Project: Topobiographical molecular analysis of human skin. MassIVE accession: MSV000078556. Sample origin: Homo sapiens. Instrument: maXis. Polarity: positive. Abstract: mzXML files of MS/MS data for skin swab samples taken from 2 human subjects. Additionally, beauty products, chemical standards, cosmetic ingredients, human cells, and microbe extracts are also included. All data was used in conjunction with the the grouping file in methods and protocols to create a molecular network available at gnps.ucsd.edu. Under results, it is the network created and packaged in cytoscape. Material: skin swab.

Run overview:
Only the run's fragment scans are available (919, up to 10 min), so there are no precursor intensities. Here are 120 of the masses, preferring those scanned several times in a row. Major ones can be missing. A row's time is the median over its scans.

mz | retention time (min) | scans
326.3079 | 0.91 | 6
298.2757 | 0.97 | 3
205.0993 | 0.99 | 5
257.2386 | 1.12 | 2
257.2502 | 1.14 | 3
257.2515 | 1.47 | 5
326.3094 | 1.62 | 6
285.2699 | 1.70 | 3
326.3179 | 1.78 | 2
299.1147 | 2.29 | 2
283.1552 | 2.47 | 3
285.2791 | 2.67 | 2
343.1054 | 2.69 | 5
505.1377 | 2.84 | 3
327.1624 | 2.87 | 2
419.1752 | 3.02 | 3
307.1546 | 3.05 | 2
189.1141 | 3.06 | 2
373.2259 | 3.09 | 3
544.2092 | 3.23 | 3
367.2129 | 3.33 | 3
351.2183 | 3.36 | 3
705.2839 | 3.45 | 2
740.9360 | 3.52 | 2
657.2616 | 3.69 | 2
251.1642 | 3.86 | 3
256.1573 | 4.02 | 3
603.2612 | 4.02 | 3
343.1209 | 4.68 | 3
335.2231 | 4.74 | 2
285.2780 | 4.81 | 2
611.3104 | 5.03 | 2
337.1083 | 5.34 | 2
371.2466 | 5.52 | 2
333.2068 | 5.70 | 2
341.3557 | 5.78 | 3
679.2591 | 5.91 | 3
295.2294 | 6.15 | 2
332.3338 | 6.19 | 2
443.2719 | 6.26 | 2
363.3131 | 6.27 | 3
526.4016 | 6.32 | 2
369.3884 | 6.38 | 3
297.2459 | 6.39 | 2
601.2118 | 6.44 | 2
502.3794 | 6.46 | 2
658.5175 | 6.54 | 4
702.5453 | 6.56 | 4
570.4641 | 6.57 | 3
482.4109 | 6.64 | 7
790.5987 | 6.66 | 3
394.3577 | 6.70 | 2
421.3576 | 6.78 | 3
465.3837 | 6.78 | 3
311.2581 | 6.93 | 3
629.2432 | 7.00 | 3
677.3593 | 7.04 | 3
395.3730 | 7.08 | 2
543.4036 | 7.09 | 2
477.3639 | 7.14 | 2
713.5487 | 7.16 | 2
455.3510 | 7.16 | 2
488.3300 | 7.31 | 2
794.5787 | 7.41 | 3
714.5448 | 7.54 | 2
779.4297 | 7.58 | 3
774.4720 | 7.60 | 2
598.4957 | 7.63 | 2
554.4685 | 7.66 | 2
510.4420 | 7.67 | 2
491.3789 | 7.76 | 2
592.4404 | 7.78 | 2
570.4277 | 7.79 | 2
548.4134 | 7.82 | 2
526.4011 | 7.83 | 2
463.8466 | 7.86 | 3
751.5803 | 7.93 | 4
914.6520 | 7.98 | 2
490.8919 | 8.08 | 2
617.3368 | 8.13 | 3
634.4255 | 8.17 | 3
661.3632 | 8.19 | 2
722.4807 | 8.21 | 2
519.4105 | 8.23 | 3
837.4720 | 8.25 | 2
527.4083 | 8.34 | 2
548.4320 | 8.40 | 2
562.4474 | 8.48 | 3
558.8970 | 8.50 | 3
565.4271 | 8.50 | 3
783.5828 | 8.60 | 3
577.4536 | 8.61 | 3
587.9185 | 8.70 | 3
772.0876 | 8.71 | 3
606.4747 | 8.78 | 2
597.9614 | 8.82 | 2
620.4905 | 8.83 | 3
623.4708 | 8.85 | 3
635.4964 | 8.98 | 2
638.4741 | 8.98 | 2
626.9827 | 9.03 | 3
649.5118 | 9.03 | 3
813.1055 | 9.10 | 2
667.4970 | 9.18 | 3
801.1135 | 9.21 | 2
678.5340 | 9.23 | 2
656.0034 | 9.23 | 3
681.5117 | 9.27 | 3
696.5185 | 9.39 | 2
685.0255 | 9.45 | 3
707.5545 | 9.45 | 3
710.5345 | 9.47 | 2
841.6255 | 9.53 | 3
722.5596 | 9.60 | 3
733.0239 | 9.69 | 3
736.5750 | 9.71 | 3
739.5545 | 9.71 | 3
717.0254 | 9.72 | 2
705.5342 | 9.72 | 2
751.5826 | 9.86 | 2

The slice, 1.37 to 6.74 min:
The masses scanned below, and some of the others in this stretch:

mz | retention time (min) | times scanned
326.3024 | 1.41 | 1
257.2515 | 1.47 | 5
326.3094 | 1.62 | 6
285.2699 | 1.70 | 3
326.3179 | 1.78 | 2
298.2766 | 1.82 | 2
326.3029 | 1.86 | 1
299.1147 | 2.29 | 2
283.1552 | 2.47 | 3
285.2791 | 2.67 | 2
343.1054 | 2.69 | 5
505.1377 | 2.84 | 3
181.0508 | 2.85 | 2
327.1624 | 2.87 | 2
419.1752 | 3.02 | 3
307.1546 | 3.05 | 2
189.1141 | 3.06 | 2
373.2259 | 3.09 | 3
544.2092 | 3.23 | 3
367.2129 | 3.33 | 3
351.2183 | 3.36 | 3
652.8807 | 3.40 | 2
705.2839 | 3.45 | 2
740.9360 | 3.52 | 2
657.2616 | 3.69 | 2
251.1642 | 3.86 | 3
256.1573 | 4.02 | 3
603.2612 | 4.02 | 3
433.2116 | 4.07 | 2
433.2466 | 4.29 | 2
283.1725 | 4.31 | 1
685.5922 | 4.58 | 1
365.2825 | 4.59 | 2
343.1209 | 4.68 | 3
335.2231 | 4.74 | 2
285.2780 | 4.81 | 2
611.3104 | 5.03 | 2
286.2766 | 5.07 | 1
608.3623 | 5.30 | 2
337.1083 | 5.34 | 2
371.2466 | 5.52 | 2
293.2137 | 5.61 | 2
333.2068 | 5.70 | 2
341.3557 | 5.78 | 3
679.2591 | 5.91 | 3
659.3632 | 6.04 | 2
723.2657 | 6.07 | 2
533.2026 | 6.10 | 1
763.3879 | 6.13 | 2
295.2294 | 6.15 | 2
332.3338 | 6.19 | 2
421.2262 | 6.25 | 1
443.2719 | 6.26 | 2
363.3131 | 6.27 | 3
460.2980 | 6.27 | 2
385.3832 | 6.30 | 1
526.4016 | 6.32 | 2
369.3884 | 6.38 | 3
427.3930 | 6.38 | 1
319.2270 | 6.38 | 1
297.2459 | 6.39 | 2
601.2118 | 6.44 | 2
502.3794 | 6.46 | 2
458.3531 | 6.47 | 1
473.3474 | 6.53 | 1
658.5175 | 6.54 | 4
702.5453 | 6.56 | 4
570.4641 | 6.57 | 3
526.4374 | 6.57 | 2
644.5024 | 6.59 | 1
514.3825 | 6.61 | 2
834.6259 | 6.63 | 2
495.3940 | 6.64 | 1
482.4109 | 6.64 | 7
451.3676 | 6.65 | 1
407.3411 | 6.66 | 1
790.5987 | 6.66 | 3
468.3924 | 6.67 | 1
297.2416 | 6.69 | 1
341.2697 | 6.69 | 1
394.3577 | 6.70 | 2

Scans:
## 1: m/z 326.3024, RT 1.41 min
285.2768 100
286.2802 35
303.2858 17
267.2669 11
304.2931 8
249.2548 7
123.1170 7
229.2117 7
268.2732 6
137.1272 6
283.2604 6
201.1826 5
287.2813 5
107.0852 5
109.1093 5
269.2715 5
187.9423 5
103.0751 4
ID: Composition C20H40NO2+; not identified further. (p = 0.95).
Assigned peaks: 103.0751 = C5H11O2+; 107.0852 = C8H11+; 123.1170 = C9H15+; 201.1826 = C12H25O2+; 249.2548 = C18H33+; 267.2669 = C18H35O+; 283.2604 = C18H35O2+; 285.2768 = C18H37O2+

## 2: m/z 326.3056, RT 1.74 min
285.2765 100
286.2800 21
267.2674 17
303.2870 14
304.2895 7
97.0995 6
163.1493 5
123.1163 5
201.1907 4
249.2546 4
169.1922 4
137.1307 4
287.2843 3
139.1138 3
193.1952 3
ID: Composition C20H40NO2+; not identified further. (p = 0.95).
Assigned peaks: 97.0995 = C7H13+; 123.1163 = C9H15+; 249.2546 = C18H33+; 267.2674 = C18H35O+; 285.2765 = C18H37O2+

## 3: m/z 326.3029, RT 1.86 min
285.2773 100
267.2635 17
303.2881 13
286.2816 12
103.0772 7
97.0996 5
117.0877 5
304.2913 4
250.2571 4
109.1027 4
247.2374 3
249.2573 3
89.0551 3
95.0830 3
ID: Composition C20H40NO2+; not identified further. (p = 0.95).
Assigned peaks: 97.0996 = C7H13+; 285.2773 = C18H37O2+

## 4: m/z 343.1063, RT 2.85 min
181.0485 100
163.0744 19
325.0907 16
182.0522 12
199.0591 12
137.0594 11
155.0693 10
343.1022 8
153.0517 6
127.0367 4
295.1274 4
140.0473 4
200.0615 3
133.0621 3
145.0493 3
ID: Composition C15H19O9+; not identified further. (p = 1.00).
Assigned peaks: 127.0367 = C6H7O3+; 137.0594 = C8H9O2+; 155.0693 = C8H11O3+; 163.0744 = C10H11O2+; 181.0485 = C9H9O4+; 199.0591 = C9H11O5+; 325.0907 = C15H17O8+; 343.1022 = C15H19O9+ (precursor)

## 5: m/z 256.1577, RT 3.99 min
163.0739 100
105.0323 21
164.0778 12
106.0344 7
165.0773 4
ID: Likely formula C13H18O4 ([M+NH4]+, ion C13H22NO4+). (p = 0.94). Likely class: Benzene and substituted derivatives.
Structure candidates for C13H18O4 [M+NH4]+, most likely first: 1-(2-hydroxypropoxy)propan-2-yl benzoate, CC(O)COCC(C)OC(=O)c1ccccc1 0.28; 1-(1-hydroxypropan-2-yloxy)propan-2-yl benzoate, CC(CO)OCC(C)OC(=O)c1ccccc1 0.09; 2-(2-hydroxypropoxy)propyl benzoate, CC(O)COC(C)COC(=O)c1ccccc1 0.07; 2-(1-hydroxypropan-2-yloxy)propyl benzoate, CC(CO)OC(C)COC(=O)c1ccccc1 0.03; something else 0.53
Assigned peaks: 105.0323 = C7H5O+; 163.0739 = C10H11O2+

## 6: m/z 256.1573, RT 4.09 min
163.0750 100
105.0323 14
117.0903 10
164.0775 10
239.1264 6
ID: Likely formula C13H18O4 ([M+NH4]+, ion C13H22NO4+). (p = 0.97).
Structure candidates for C13H18O4 [M+NH4]+, most likely first: 1-(2-hydroxypropoxy)propan-2-yl benzoate, CC(O)COCC(C)OC(=O)c1ccccc1 0.28; 1-(1-hydroxypropan-2-yloxy)propan-2-yl benzoate, CC(CO)OCC(C)OC(=O)c1ccccc1 0.09; 2-(2-hydroxypropoxy)propyl benzoate, CC(O)COC(C)COC(=O)c1ccccc1 0.07; 2-(1-hydroxypropan-2-yloxy)propyl benzoate, CC(CO)OC(C)COC(=O)c1ccccc1 0.03; something else 0.53
Assigned peaks: 105.0323 = C7H5O+; 117.0903 = C6H13O2+; 163.0750 = C10H11O2+; 239.1264 = C13H19O4+

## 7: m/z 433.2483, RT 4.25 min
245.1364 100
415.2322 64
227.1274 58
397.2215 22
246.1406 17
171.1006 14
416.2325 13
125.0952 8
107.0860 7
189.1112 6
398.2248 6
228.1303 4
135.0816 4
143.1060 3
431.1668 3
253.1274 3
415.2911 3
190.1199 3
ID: Best ion formula, uncertain: C21H37O9+.
Assigned peaks: 107.0860 = C8H11+; 125.0952 = C8H13O+; 171.1006 = C9H15O3+; 189.1112 = C9H17O4+; 227.1274 = C12H19O4+; 245.1364 = C12H21O5+; 397.2215 = C21H33O7+; 415.2322 = C21H35O8+

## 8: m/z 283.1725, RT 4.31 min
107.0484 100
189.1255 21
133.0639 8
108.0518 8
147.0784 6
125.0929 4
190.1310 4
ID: Composition C19H23O2+; not identified further. (p = 1.00).
Structure candidates for C19H24O3 [M+H-H2O]+, most likely first: Centrolobol, Oc1ccc(CCCCC(O)CCc2ccc(O)cc2)cc1 0.10; something else 0.90
Assigned peaks: 107.0484 = C7H7O+; 133.0639 = C9H9O+; 147.0784 = C10H11O+; 189.1255 = C13H17O+

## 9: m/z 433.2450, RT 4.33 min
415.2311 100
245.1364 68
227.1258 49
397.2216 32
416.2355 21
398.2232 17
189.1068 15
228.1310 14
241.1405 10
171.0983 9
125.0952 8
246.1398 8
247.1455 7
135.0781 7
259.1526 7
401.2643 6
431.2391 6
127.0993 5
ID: Best ion formula, uncertain: C21H37O9+.
Assigned peaks: 125.0952 = C8H13O+; 135.0781 = C9H11O+; 227.1258 = C12H19O4+; 241.1405 = C13H21O4+; 245.1364 = C12H21O5+; 259.1526 = C13H23O5+; 397.2216 = C21H33O7+; 415.2311 = C21H35O8+

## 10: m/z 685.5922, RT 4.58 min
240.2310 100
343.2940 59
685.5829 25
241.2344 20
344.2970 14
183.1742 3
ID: Composition C38H77N4O6+; not identified further. (p = 0.97).
Assigned peaks: 240.2310 = C15H30NO+; 685.5829 = C38H77N4O6+ (precursor)

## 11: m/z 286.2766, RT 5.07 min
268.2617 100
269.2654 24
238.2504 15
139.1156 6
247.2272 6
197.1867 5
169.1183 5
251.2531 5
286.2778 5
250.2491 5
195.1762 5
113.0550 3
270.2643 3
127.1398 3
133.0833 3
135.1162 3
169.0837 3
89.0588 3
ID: Likely formula C17H35NO2 ([M+H]+, ion C17H36NO2+). (p = 0.90).
Assigned peaks: 197.1867 = C13H25O+; 238.2504 = C16H32N+; 250.2491 = C17H32N+; 268.2617 = C17H34NO+

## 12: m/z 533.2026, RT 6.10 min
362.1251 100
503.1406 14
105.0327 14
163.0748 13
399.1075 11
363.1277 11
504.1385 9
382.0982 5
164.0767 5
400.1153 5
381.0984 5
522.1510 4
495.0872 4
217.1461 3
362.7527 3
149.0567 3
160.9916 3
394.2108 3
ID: [M+H]+ of C26H25FN8O4; best candidate, uncertain: C#CCN(Cc1cc2c(=O)[nH]c(C)nc2cc1C)c1ccc(C(=O)NC(CCc2nn[nH]n2)C(=O)O)c(F)c1. This scan alone may not settle the call. (p = 0.68).
Structure candidates for C26H25FN8O4 [M+H]+, most likely first: C#CCN(Cc1cc2c(=O)[nH]c(C)nc2cc1C)c1ccc(C(=O)NC(CCc2nn[nH]n2)C(=O)O)c(F)c1 0.68; something else 0.32

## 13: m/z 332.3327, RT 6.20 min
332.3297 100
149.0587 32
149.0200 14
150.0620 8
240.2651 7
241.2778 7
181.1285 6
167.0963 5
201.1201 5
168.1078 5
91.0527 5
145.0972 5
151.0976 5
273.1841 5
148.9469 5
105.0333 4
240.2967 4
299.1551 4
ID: Best ion formula, uncertain: C23H42N+.

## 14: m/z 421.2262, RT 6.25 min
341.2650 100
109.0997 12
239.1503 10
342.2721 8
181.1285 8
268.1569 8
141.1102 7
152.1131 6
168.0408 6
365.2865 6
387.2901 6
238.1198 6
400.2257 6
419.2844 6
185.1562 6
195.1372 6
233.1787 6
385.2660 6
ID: Likely formula C18H38O7S ([M+Na]+, ion C18H38NaO7S+). This scan alone may not settle the call. (p = 0.79).
Structure candidates for C18H38O7S [M+Na]+, most likely first: 2-[2-(2-dodecoxyethoxy)ethoxy]ethyl hydrogen sulfate, CCCCCCCCCCCCOCCOCCOCCOS(=O)(=O)O 0.33; something else 0.67
Assigned peaks: 195.1372 = C12H19O2+; 239.1503 = C10H23O6+; 341.2650 = C18H38NaO4+

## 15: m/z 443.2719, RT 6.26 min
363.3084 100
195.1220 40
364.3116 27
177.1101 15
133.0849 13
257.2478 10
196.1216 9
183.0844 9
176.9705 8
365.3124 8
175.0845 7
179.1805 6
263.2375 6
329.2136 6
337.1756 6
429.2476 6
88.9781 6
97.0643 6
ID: [M+H]+ of C20H42O8S; a weak lead is CCCCCCCCCCCCOCCOCCOCCOCCOS(=O)(=O)O or something close to it. (p = 0.54).
Assigned peaks: 97.0643 = C6H9O+; 133.0849 = C6H13O3+; 177.1101 = C8H17O4+; 179.1805 = C13H23+; 195.1220 = C8H19O5+; 257.2478 = C16H33O2+; 263.2375 = C18H31O+; 329.2136 = C18H33O3S+; 363.3084 = C20H43O5+; 429.2476 = C19H41O8S+

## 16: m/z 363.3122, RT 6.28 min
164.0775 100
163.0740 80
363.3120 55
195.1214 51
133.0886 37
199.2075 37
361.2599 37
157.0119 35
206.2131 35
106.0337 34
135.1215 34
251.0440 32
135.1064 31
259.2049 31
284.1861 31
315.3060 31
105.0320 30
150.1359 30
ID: Best ion formula, uncertain: C20H43O5+. This scan alone may not settle the call. Much of the strong signal is not assigned to this ion.

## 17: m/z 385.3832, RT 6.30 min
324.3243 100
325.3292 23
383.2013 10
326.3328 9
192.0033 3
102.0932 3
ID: Likely formula C23H48N2O2 ([M+H]+, ion C23H49N2O2+). (p = 0.90).
Structure candidates for C23H48N2O2 [M+H]+, most likely first: N,N-dimethyl-3-(octadecanoylamino)propan-1-amine oxide, CCCCCCCCCCCCCCCCCC(=O)NCCC[N+](C)(C)[O-] 0.20; something else 0.80
Assigned peaks: 324.3243 = C21H42NO+

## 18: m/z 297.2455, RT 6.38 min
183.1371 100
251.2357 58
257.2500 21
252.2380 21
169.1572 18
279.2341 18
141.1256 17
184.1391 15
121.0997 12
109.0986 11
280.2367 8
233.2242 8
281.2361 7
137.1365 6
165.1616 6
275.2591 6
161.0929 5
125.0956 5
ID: Likely formula C18H32O3 ([M+H]+, ion C18H33O3+). (p = 0.71).
Assigned peaks: 121.0997 = C9H13+; 125.0956 = C8H13O+; 141.1256 = C9H17O+; 165.1616 = C12H21+; 169.1572 = C11H21O+; 183.1371 = C11H19O2+; 233.2242 = C17H29+; 251.2357 = C17H31O+

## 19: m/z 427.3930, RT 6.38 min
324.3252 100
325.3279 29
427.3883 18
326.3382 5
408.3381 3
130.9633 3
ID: [M+H]+ of C25H50N2O3; a weak lead is carboxymethyl-dimethyl-[3-(octadecanoylamino)propyl]azanium, CCCCCCCCCCCCCCCCCC(=O)NCCC[N+](C)(C)CC(=O)[O-] or something close to it. (p = 0.58).
Assigned peaks: 324.3252 = C21H42NO+; 326.3382 = C21H44NO+; 427.3883 = C25H51N2O3+ (precursor)

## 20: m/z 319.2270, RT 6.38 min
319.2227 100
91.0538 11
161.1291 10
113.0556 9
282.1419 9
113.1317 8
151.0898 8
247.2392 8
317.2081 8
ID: Elutes with scan 18, and the two masses fit one molecule, C18H32O3, as [M+H]+ there and [M+Na]+ here. The ion is then C18H32NaO3+.
Assigned peaks: 91.0538 = C7H7+; 113.0556 = C4H10NaO2+; 113.1317 = C8H17+; 319.2227 = C18H32NaO3+ (precursor)

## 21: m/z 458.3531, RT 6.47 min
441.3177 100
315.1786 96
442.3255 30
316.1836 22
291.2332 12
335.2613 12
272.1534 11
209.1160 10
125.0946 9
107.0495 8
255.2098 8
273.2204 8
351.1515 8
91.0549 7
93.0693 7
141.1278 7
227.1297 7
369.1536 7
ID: [M+NH4]+ of C25H44O6; a weak lead is CCCCCCC(C)(C)c1ccc(OCCOCCOCCOCCOCCO)cc1 or something close to it. (p = 0.50). Likely class: Benzene and substituted derivatives.
Structure candidates for C25H44O6 [M+NH4]+, most likely first: CCCCCCC(C)(C)c1ccc(OCCOCCOCCOCCOCCO)cc1 0.42; CCCCCCCCCc1ccc(OCCOCCOCCOCCOCCO)cc1 0.06; CCCCCC(C)(CC)c1ccc(OCCOCCOCCOCCOCCO)cc1 0.04; something else 0.48
Assigned peaks: 91.0549 = C7H7+; 93.0693 = C7H9+; 107.0495 = C7H7O+; 125.0946 = C8H13O+; 141.1278 = C9H17O+; 209.1160 = C12H17O3+; 315.1786 = C16H27O6+; 441.3177 = C25H45O6+

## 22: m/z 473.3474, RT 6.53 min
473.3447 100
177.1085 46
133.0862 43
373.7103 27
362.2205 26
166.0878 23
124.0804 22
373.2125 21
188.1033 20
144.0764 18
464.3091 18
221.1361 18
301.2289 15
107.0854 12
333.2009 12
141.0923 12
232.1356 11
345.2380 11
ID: Best ion formula, uncertain: C26H49O7+. This scan alone may not settle the call. Much of the strong signal is not assigned to this ion.

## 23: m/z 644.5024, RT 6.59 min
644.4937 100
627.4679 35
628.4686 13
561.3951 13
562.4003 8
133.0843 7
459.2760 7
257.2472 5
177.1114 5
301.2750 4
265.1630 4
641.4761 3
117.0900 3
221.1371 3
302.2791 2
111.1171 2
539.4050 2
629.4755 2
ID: [M+NH4]+ of C32H66O11; a weak lead is CCCCCCCCCCCCOCCOCCOCCOCCOCCOCCOCCOCCOCCOCCO or something close to it. (p = 0.51).
Structure candidates for C32H66O11 [M+NH4]+, most likely first: CCCCCCCCCCCCOCCOCCOCCOCCOCCOCCOCCOCCOCCOCCO 0.35; CCCCCCCCCCCCC(O)COCCOCCOCCOCCOCCOCCOCCOCCOCCO 0.04; something else 0.61
Assigned peaks: 111.1171 = C8H15+; 117.0900 = C6H13O2+; 133.0843 = C6H13O3+; 177.1114 = C8H17O4+; 221.1371 = C10H21O5+; 257.2472 = C16H33O2+; 265.1630 = C12H25O6+; 459.2760 = C20H43O11+; 627.4679 = C32H67O11+; 644.4937 = C32H70NO11+ (precursor)

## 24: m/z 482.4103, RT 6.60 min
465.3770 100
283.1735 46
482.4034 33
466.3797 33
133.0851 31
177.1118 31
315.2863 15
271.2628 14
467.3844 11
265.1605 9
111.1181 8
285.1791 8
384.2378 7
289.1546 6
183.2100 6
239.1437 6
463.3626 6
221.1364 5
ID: Likely formula C25H52O7 ([M+NH4]+, ion C25H56NO7+). (p = 0.85). Likely class: Organooxygen compounds.
Structure candidates for C25H52O7 [M+NH4]+, most likely first: CCCCCCCCCCCCCOCCOCCOCCOCCOCCOCCO 0.33; CC(C)CCCCCCCCCCOCCOCCOCCOCCOCCOCCO 0.15; something else 0.52
Assigned peaks: 111.1181 = C8H15+; 183.2100 = C13H27+; 265.1605 = C12H25O6+; 283.1735 = C12H27O7+; 465.3770 = C25H53O7+; 482.4034 = C25H56NO7+ (precursor)

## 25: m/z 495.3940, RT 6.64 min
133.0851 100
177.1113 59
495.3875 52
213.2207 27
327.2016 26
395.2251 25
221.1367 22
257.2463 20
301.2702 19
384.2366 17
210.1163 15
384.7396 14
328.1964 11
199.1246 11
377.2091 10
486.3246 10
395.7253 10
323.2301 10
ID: Best ion formula, uncertain: C26H55O8+. (p = 0.51).
Structure candidates for C26H54O8 [M+H]+, most likely first: Dodecylheptaglycol, CCCCCCCCCCCCOCCOCCOCCOCCOCCOCCOCCO 0.19; something else 0.81
Assigned peaks: 133.0851 = C6H13O3+; 177.1113 = C8H17O4+; 213.2207 = C14H29O+; 221.1367 = C10H21O5+; 257.2463 = C16H33O2+; 301.2702 = C18H37O3+; 327.2016 = C14H31O8+; 495.3875 = C26H55O8+ (precursor)

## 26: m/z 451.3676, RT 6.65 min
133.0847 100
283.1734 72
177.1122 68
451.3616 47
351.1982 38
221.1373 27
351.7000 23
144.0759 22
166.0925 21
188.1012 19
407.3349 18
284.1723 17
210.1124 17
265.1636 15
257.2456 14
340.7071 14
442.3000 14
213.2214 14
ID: Likely formula C24H50O7 ([M+H]+, ion C24H51O7+). (p = 0.72). Likely class: Organooxygen compounds.
Structure candidates for C24H50O7 [M+H]+, most likely first: Hexaethylene glycol monododecyl ether, CCCCCCCCCCCCOCCOCCOCCOCCOCCOCCO 0.31; something else 0.69
Assigned peaks: 213.2214 = C14H29O+; 257.2456 = C16H33O2+; 265.1636 = C12H25O6+; 283.1734 = C12H27O7+; 407.3349 = C22H47O6+; 451.3616 = C24H51O7+ (precursor)

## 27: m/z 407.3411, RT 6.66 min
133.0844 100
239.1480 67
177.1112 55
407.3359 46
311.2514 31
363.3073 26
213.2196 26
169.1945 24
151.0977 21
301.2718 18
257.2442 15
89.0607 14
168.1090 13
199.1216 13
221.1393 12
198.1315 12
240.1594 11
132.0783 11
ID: [M+H]+ of C22H46O6; a weak lead is Laureth-5, CCCCCCCCCCCCOCCOCCOCCOCCOCCO or something close to it. (p = 0.58).
Structure candidates for C22H46O6 [M+H]+, most likely first: Laureth-5, CCCCCCCCCCCCOCCOCCOCCOCCOCCO 0.41; something else 0.59
Assigned peaks: 169.1945 = C12H25+; 213.2196 = C14H29O+; 239.1480 = C10H23O6+; 257.2442 = C16H33O2+; 301.2718 = C18H37O3+; 363.3073 = C20H43O5+; 407.3359 = C22H47O6+ (precursor)

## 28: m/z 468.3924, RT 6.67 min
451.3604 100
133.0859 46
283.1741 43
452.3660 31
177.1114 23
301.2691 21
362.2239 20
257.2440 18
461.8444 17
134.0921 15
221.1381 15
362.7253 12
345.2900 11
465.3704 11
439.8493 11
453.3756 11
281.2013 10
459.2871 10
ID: Elutes with scan 26, and together they fit one molecule, C24H50O7, as [M+H]+ there and [M+NH4]+ here. That would make the ion C24H54NO7+.
Structure candidates for C24H50O7 [M+NH4]+, most likely first: Hexaethylene glycol monododecyl ether, CCCCCCCCCCCCOCCOCCOCCOCCOCCOCCO 0.29; CC(C)CC(C)CC(OCCOCCOCCOCCOCCOCCO)C(C)(C)C 0.03; something else 0.68
Assigned peaks: 257.2440 = C16H33O2+; 283.1741 = C12H27O7+; 451.3604 = C24H51O7+

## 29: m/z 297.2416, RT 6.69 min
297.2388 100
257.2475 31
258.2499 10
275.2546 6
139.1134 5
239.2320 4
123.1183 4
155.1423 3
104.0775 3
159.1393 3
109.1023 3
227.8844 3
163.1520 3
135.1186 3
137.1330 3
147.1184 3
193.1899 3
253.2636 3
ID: Best ion formula, uncertain: C18H33O3+. This scan alone may not settle the call. (p = 0.72).
Assigned peaks: 109.1023 = C8H13+; 137.1330 = C10H17+; 155.1423 = C10H19O+; 297.2388 = C18H33O3+ (precursor)

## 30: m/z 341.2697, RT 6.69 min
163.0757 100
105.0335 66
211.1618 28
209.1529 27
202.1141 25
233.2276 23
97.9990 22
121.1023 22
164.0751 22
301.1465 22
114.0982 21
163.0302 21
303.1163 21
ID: Best ion formula, uncertain: C20H37O4+. Another ion of the same compound would help confirm this. (p = 0.81).
Assigned peaks: 105.0335 = C7H5O+; 121.1023 = C9H13+; 163.0757 = C10H11O2+; 209.1529 = C13H21O2+; 233.2276 = C17H29+

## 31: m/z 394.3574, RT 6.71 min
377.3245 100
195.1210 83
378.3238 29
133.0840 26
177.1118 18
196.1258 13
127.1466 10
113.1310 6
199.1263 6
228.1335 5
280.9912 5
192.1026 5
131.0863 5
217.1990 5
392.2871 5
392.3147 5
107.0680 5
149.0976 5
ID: Composition C21H48NO5+; not identified further. (p = 0.92).
Assigned peaks: 107.0680 = C4H11O3+; 113.1310 = C8H17+; 127.1466 = C9H19+; 131.0863 = C10H11+; 195.1210 = C8H19O5+; 377.3245 = C21H45O5+; 378.3238 = C20H44NO5+

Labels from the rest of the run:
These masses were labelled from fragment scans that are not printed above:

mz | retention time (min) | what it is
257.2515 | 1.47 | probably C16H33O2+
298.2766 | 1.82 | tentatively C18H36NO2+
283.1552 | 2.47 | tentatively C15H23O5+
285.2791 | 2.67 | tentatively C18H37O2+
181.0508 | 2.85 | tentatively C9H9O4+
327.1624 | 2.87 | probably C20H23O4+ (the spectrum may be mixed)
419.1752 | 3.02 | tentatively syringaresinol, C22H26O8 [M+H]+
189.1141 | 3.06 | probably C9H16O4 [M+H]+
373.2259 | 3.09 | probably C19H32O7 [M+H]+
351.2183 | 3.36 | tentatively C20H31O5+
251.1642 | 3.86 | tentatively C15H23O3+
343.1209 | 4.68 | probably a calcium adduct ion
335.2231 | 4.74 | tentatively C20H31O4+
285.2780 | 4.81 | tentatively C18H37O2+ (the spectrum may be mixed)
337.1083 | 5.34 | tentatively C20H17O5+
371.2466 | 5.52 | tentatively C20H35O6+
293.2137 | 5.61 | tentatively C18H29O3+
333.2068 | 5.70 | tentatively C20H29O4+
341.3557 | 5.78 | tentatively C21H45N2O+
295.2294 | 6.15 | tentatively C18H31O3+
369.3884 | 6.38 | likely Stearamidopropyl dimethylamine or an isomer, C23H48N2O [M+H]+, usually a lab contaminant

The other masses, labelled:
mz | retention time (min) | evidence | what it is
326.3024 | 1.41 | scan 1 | C20H40NO2+
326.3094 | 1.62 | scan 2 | C20H40NO2+
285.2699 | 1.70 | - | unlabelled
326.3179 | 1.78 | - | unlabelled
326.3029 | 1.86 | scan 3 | C20H40NO2+
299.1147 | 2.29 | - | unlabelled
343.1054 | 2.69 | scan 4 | C15H19O9+
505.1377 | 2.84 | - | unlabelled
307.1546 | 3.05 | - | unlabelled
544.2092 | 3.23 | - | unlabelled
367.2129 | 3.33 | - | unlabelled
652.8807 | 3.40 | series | probably a PEG-type polymer or detergent, one of a series 44.026 Da apart in neutral mass
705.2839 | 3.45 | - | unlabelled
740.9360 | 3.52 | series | probably a PEG-type polymer or detergent, one of a series 44.026 Da apart in neutral mass
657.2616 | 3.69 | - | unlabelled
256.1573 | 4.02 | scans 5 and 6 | probably C13H18O4 [M+NH4]+
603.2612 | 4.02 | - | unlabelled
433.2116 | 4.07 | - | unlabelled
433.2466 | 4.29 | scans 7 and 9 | tentatively C21H37O9+
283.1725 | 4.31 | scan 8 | C19H23O2+
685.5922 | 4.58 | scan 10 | C38H77N4O6+
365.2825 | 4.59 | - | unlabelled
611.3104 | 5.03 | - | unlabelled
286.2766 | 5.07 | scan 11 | probably C17H35NO2 [M+H]+
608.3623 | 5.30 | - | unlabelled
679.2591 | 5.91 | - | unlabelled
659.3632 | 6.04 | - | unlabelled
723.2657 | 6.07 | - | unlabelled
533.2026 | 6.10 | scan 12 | tentatively C#CCN(Cc1cc2c(=O)[nH]c(C)nc2cc1C)c1ccc(C(=O)NC(CCc2nn[nH]n2)C(=O)O)c(F)c1, C26H25FN8O4 [M+H]+
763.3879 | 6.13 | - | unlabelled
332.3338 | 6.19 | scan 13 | tentatively C23H42N+
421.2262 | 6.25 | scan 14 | probably C18H38O7S [M+Na]+
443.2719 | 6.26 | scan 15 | tentatively CCCCCCCCCCCCOCCOCCOCCOCCOS(=O)(=O)O or an isomer, C20H42O8S [M+H]+, usually a lab contaminant
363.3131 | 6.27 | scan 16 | tentatively C20H43O5+ (the spectrum may be mixed)
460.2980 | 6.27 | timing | probably [M+NH4]+ of the molecule that gives 443.2719 (tentatively CCCCCCCCCCCCOCCOCCOCCOCCOS(=O)(=O)O or an isomer), usually a lab contaminant
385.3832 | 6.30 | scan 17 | probably C23H48N2O2 [M+H]+
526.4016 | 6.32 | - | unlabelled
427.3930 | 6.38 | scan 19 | tentatively carboxymethyl-dimethyl-[3-(octadecanoylamino)propyl]azanium or an isomer, C25H50N2O3 [M+H]+, usually a lab contaminant
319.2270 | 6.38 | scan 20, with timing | probably [M+Na]+ of the molecule that gives 297.2459 (C18H32O3)
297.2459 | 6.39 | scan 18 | probably C18H32O3 [M+H]+
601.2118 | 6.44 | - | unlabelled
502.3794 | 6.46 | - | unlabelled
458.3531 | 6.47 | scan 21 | tentatively CCCCCCC(C)(C)c1ccc(OCCOCCOCCOCCOCCO)cc1 or an isomer, C25H44O6 [M+NH4]+, usually a lab contaminant
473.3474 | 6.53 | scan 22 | tentatively C26H49O7+ (the spectrum may be mixed)
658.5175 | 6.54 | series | probably a PEG-type polymer or detergent, one of a series 44.026 Da apart in neutral mass
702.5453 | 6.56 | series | probably a PEG-type polymer or detergent, one of a series 44.026 Da apart in neutral mass
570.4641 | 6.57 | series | probably a PEG-type polymer or detergent, one of a series 44.026 Da apart in neutral mass
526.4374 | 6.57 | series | probably a PEG-type polymer or detergent, one of a series 44.026 Da apart in neutral mass
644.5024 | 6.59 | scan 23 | tentatively CCCCCCCCCCCCOCCOCCOCCOCCOCCOCCOCCOCCOCCOCCO or an isomer, C32H66O11 [M+NH4]+, usually a lab contaminant
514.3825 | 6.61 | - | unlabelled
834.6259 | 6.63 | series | probably a PEG-type polymer or detergent, one of a series 44.026 Da apart in neutral mass
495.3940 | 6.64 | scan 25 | tentatively C26H55O8+
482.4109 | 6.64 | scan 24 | probably C25H52O7 [M+NH4]+, in a PEG-type series, so probably a contaminant
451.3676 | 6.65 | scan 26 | probably C24H50O7 [M+H]+
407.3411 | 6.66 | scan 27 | tentatively Laureth-5 or an isomer, C22H46O6 [M+H]+, usually a lab contaminant
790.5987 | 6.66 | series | probably a PEG-type polymer or detergent, one of a series 44.026 Da apart in neutral mass
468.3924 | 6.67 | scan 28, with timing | probably [M+NH4]+ of the molecule that gives 451.3676 (C24H50O7)
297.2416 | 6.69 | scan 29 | tentatively C18H33O3+
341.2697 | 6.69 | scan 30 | tentatively C20H37O4+
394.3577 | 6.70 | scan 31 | C21H48NO5+

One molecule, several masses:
- At 6.26 min, 2 masses probably come from one molecule, tentatively CCCCCCCCCCCCOCCOCCOCCOCCOS(=O)(=O)O or an isomer (C20H42O8S), usually a lab contaminant: 443.2719 [M+H]+ and 460.2980 [M+NH4]+.
- At 6.39 min, 2 masses probably come from one molecule, C18H32O3: 297.2459 [M+H]+ and 319.2270 [M+Na]+.
- At 6.65 min, 2 masses probably come from one molecule, C24H50O7: 451.3676 [M+H]+ and 468.3924 [M+NH4]+.